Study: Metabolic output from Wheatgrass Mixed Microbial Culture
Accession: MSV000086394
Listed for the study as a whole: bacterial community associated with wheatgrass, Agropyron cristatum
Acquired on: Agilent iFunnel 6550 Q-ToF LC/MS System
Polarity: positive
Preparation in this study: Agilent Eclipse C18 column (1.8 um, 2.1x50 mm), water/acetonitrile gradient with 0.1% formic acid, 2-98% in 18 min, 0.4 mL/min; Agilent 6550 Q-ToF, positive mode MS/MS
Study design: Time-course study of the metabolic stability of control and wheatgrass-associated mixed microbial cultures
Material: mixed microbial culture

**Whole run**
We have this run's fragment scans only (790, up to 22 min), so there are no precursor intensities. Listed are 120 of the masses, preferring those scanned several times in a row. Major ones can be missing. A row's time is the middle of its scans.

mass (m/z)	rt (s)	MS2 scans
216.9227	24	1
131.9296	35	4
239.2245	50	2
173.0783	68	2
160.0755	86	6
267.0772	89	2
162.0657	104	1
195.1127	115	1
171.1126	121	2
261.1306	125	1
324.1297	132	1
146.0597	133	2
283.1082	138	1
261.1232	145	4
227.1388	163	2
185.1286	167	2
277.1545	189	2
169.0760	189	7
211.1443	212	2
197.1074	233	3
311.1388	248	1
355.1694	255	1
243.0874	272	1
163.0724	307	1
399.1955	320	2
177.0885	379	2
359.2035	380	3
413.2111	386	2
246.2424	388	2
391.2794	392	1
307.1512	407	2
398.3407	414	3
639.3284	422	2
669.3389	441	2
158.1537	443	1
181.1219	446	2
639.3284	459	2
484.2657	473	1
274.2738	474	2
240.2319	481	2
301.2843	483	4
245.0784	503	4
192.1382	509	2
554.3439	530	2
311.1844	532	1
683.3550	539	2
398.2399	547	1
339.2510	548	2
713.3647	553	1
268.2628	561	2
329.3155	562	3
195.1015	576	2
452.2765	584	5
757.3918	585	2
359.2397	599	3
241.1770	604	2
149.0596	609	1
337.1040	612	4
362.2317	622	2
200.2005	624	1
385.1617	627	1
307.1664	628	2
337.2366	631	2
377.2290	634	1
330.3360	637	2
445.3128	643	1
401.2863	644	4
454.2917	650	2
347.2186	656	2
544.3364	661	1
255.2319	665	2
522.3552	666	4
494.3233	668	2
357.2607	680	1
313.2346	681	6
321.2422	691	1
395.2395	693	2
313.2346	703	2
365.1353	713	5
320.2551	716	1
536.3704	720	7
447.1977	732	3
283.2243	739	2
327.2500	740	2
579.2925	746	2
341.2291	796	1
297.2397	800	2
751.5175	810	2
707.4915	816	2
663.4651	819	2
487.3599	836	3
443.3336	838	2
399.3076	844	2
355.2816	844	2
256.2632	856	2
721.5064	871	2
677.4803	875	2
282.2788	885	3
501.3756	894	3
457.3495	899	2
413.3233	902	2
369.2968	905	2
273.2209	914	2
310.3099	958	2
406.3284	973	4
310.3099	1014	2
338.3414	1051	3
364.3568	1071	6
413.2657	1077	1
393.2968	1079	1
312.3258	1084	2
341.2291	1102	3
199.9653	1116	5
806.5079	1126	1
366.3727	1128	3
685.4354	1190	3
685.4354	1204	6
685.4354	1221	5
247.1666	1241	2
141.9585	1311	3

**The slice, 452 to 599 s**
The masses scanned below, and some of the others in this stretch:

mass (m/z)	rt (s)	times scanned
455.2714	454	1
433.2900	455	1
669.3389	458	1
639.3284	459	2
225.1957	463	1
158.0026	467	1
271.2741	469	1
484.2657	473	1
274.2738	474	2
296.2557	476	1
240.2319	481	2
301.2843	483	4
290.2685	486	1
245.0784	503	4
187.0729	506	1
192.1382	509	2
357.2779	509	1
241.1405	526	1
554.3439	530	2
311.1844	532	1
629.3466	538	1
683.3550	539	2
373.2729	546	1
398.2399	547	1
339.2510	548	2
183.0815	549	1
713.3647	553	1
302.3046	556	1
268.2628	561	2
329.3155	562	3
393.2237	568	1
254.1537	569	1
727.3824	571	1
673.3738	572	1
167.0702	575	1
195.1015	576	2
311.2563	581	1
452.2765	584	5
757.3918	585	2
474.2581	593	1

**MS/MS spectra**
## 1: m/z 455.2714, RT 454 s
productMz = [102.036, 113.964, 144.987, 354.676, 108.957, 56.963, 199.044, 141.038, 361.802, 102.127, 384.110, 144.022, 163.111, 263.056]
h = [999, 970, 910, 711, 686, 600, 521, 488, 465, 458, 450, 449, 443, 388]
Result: Fragments with one fitting formula: 102.127 C6H16N+.

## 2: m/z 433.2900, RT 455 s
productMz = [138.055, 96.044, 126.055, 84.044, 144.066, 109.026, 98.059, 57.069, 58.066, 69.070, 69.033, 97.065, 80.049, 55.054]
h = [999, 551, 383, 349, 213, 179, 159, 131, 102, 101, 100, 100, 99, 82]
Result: Fragments with one fitting formula: 144.066 C6H10NO3+, 138.055 C7H8NO2+, 126.055 C6H8NO2+, 96.044 C5H6NO+, 84.044 C4H6NO+.

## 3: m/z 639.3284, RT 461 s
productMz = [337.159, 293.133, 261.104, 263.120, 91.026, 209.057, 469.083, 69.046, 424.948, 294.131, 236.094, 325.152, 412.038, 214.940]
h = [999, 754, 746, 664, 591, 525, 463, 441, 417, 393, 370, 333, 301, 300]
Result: Not annotated.

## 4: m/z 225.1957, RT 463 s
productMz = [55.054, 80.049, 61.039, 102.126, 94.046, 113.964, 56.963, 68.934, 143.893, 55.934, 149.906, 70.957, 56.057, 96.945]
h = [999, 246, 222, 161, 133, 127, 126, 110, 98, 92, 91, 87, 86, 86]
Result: Fragment formulas: 80.049 C5H6N+, 55.054 C4H7+. Likely formula C13H24N2O ([M+H]+, ion C13H25N2O+). Estimated probability 0.97.
Candidates for C13H24N2O [M+H]+, with the chance of each: Dicyclohexylurea, O=C(NC1CCCCC1)NC1CCCCC1 0.35; not listed 0.65

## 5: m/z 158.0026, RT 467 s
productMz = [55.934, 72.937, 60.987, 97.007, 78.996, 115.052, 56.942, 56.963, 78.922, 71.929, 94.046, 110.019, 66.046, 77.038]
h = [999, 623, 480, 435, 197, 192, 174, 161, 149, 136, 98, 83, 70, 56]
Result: Likely inorganic or metal-containing ion. Estimated probability 0.80.

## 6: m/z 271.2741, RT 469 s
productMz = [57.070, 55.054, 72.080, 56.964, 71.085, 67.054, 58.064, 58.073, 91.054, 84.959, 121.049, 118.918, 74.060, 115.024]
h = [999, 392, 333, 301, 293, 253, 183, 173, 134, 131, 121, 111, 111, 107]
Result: Likely formula C16H34N2O ([M+H]+, ion C16H35N2O+). Estimated probability 0.80.

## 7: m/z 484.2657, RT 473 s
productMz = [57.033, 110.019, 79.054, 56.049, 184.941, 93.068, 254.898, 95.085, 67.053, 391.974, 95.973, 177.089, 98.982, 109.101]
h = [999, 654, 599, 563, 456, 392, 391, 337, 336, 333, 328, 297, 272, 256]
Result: Fragments with one fitting formula: 95.085 C7H11+, 79.054 C6H7+, 67.053 C5H7+, 57.033 C3H5O+, 56.049 C3H6N+.

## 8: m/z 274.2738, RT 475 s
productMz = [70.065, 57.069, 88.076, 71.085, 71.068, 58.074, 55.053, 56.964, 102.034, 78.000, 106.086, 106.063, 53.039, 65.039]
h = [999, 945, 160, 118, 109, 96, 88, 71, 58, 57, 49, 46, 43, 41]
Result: Ion formula C16H36NO2+; adduct and structure open. Estimated probability 0.99.

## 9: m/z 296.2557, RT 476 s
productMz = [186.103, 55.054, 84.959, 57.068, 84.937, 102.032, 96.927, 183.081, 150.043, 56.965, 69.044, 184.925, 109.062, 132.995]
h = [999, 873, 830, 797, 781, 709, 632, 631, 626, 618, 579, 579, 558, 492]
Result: Ion formula C16H35NNaO2+; adduct and structure open. Another ion of the same compound would help confirm this. Some main peaks are unassigned, so the spectrum may be mixed.

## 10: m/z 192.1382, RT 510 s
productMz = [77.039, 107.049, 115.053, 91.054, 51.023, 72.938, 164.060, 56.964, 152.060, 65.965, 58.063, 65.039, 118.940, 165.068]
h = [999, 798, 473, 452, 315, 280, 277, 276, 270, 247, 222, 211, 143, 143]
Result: Fragment formulas: 107.049 C7H7O+, 91.054 C7H7+, 77.039 C6H5+. Ion formula C12H18NO+; adduct and structure open. Estimated probability 0.97.

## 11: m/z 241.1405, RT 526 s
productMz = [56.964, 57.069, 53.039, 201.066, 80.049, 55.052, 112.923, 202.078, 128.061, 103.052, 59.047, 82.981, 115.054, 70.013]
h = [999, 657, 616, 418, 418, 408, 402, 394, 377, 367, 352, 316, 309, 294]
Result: Fragments with one fitting formula: 80.049 C5H6N+.

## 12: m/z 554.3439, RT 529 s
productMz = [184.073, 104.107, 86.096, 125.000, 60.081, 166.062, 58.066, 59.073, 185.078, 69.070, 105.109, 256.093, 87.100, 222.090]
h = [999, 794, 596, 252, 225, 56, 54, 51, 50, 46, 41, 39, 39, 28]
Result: A weak lead: PC 18:0;O, C26H52NO9P, [M+H]+. Estimated probability 0.91.

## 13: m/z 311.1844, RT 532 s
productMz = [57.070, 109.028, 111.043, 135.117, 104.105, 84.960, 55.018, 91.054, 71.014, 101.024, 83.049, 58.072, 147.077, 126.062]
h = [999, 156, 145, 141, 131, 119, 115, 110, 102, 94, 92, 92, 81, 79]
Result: Best ion formula, uncertain: C17H27O5+. Estimated probability 0.58.

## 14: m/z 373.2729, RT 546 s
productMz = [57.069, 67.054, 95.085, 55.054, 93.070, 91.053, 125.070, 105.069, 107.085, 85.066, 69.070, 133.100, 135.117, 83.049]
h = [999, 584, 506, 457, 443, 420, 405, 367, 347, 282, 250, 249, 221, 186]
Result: Best ion formula, uncertain: C24H37O3+. A better scan would help confirm this. Estimated probability 0.89.
Candidates for C24H36O3 [M+H]+, with the chance of each: CCC(C)C(=O)OC1CCC2(C)C3=C(CCC2C1)C1CCC(=O)C1(C)CC3 0.06; CC12CCC3C(CCC4CC(OC5CCCCO5)CCC43C)C1C=CC2=O 0.05; CCC12CCC3C4CCC(=O)C=C4CCC3C1CCC2OC(=O)CC(C)C 0.04; not listed 0.85

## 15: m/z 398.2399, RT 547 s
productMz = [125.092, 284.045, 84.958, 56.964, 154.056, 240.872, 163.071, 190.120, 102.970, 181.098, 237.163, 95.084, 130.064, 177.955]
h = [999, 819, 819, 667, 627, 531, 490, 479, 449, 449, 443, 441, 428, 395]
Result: Unassigned.

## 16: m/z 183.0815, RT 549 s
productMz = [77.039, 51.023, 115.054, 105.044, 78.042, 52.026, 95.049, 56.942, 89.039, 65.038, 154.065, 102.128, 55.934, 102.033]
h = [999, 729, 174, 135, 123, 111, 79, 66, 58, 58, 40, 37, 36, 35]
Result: Likely formula C13H10O ([M+H]+, ion C13H11O+). Estimated probability 0.84.
Candidates for C13H10O [M+H]+, with the chance of each: Benzophenone, O=C(c1ccccc1)c1ccccc1 0.22; not listed 0.78

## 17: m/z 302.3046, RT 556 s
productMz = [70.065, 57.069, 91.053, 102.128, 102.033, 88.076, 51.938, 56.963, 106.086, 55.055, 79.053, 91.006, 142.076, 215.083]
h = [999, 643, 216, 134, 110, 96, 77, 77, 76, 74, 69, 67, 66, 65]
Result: Assigned product ions: 102.128 C6H16N+, 70.065 C4H8N+, 57.069 C4H9+. Likely formula C18H39NO2 ([M+H]+, ion C18H40NO2+). Estimated probability 0.78.
Candidates for C18H39NO2 [M+H]+, with the chance of each: 2,2'-(Tetradecylimino)diethanol, CCCCCCCCCCCCCCN(CCO)CCO 0.10; not listed 0.90

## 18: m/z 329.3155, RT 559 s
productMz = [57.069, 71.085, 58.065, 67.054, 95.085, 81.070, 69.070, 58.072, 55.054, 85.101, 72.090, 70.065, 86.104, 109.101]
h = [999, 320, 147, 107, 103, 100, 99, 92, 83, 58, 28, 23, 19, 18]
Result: Tentatively N,N-dimethyl-3-(tetradecanoylamino)propan-1-amine oxide, CCCCCCCCCCCCCC(=O)NCCC[N+](C)(C)[O-] or a related isomer (C19H40N2O2, [M+H]+). Estimated probability 0.53.

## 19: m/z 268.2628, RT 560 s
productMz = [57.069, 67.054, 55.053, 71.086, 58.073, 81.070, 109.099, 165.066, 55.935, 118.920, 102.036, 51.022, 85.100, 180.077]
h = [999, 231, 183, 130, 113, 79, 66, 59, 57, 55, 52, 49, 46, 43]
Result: Ion formula C17H34NO+; adduct and structure open. A better scan would help confirm this. Estimated probability 0.96.

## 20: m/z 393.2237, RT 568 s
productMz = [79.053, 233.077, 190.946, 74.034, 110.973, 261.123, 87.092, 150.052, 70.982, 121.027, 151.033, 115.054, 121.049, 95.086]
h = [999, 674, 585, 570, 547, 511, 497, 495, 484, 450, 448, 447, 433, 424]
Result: Fragments with one fitting formula: 115.054 C9H7+, 95.086 C7H11+, 87.092 C4H11N2+, 79.053 C6H7+.

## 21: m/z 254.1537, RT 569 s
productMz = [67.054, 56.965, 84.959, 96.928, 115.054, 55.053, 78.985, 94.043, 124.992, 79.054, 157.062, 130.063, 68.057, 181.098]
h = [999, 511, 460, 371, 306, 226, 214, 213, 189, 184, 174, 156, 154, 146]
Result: Best ion formula, uncertain: C17H20NO+. Some main peaks are unassigned, so the spectrum may be mixed.

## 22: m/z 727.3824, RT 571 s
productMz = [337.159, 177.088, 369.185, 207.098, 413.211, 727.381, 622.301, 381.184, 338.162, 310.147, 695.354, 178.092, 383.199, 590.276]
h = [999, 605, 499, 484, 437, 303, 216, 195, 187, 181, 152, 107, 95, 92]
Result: Precursor loses CH4O to 695.354. Fragments: 695.354 C26H48N12NaO9+, 622.301 C23H41N11NaO8+. Best ion formula, uncertain: C27H52N12NaO10+. Estimated probability 0.52.
Candidates for C27H52N12O10 [M+Na]+, with the chance of each: COCN(COC)c1nc(N(COC)COC)nc(N(COC)CN(COC)c2nc(N(COC)COC)nc(N(COC)COC)n2)n1 0.46; not listed 0.54

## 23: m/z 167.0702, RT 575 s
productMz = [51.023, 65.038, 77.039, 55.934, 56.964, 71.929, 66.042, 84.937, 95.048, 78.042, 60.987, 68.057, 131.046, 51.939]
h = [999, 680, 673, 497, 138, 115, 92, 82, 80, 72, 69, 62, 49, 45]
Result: Fragments: 95.048 C6H7O+, 77.039 C6H5+, 65.038 C5H5+, 51.023 C4H3+. Likely formula C9H10O3 ([M+H]+, ion C9H11O3+). Estimated probability 0.97.

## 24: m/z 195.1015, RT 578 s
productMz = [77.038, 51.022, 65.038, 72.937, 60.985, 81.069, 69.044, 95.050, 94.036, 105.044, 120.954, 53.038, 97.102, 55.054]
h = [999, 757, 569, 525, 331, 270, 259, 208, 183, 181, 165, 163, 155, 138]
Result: Fragment formulas: 77.038 C6H5+, 65.038 C5H5+, 51.022 C4H3+. Likely formula C11H14O3 ([M+H]+, ion C11H15O3+). Estimated probability 0.90.
Candidates for C11H14O3 [M+H]+, with the chance of each: Anisyl propionate, CCC(=O)OCc1ccc(OC)cc1 0.25; Ethyl 4-ethoxybenzoate, CCOC(=O)c1ccc(OCC)cc1 0.08; not listed 0.67

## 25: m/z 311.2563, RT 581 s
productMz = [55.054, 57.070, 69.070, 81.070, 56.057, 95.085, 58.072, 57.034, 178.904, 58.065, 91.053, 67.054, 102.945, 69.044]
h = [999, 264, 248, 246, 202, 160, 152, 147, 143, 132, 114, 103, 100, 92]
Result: Fragments with one fitting formula: 95.085 C7H11+, 81.070 C6H9+, 69.070 C5H9+, 57.070 C4H9+, 55.054 C4H7+.

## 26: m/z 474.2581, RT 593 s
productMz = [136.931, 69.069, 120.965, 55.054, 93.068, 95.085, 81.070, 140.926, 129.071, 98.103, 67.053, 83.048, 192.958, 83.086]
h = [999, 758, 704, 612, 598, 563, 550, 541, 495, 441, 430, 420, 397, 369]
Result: Best ion formula, uncertain: C21H42NNaO7P+. Another ion of the same compound would help confirm this.

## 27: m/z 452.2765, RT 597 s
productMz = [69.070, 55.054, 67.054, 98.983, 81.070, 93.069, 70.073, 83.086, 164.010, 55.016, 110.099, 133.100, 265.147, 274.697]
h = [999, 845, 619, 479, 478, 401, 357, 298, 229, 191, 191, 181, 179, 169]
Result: Best ion formula, uncertain: C21H43NO7P+. A better scan would help confirm this. Estimated probability 0.74.

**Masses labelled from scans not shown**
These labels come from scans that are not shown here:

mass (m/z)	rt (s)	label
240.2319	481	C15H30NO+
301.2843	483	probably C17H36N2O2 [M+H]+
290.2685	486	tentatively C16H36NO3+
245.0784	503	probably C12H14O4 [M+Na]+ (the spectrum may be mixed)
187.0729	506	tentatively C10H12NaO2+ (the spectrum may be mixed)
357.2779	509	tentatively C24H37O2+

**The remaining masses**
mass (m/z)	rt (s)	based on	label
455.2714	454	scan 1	unlabelled
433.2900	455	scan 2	unlabelled
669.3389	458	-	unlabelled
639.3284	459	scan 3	unlabelled
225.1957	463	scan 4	probably C13H24N2O [M+H]+
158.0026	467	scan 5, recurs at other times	probably an inorganic or metal-containing ion (perhaps background, or a peak's tail)
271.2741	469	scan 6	probably C16H34N2O [M+H]+
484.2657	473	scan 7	unlabelled
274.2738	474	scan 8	C16H36NO2+
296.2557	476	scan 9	probably C16H35NNaO2+ (the spectrum may be mixed)
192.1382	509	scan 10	C12H18NO+
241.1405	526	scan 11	unlabelled
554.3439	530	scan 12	tentatively PC 18:0;O, C26H52NO9P [M+H]+
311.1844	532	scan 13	tentatively C17H27O5+
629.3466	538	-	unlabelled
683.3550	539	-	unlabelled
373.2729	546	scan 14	tentatively C24H37O3+
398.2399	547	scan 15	unlabelled
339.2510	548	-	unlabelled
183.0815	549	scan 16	probably C13H10O [M+H]+
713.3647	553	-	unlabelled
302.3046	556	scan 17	probably C18H39NO2 [M+H]+
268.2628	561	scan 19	probably C17H34NO+
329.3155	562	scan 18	tentatively N,N-dimethyl-3-(tetradecanoylamino)propan-1-amine oxide or an isomer, C19H40N2O2 [M+H]+, usually a lab contaminant
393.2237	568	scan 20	unlabelled
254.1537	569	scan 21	tentatively C17H20NO+ (the spectrum may be mixed)
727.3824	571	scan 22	tentatively C27H52N12NaO10+
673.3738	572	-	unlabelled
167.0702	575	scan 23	probably C9H10O3 [M+H]+
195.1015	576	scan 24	probably C11H14O3 [M+H]+
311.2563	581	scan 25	unlabelled
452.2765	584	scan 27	tentatively C21H43NO7P+
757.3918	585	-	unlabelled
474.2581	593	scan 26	tentatively C21H42NNaO7P+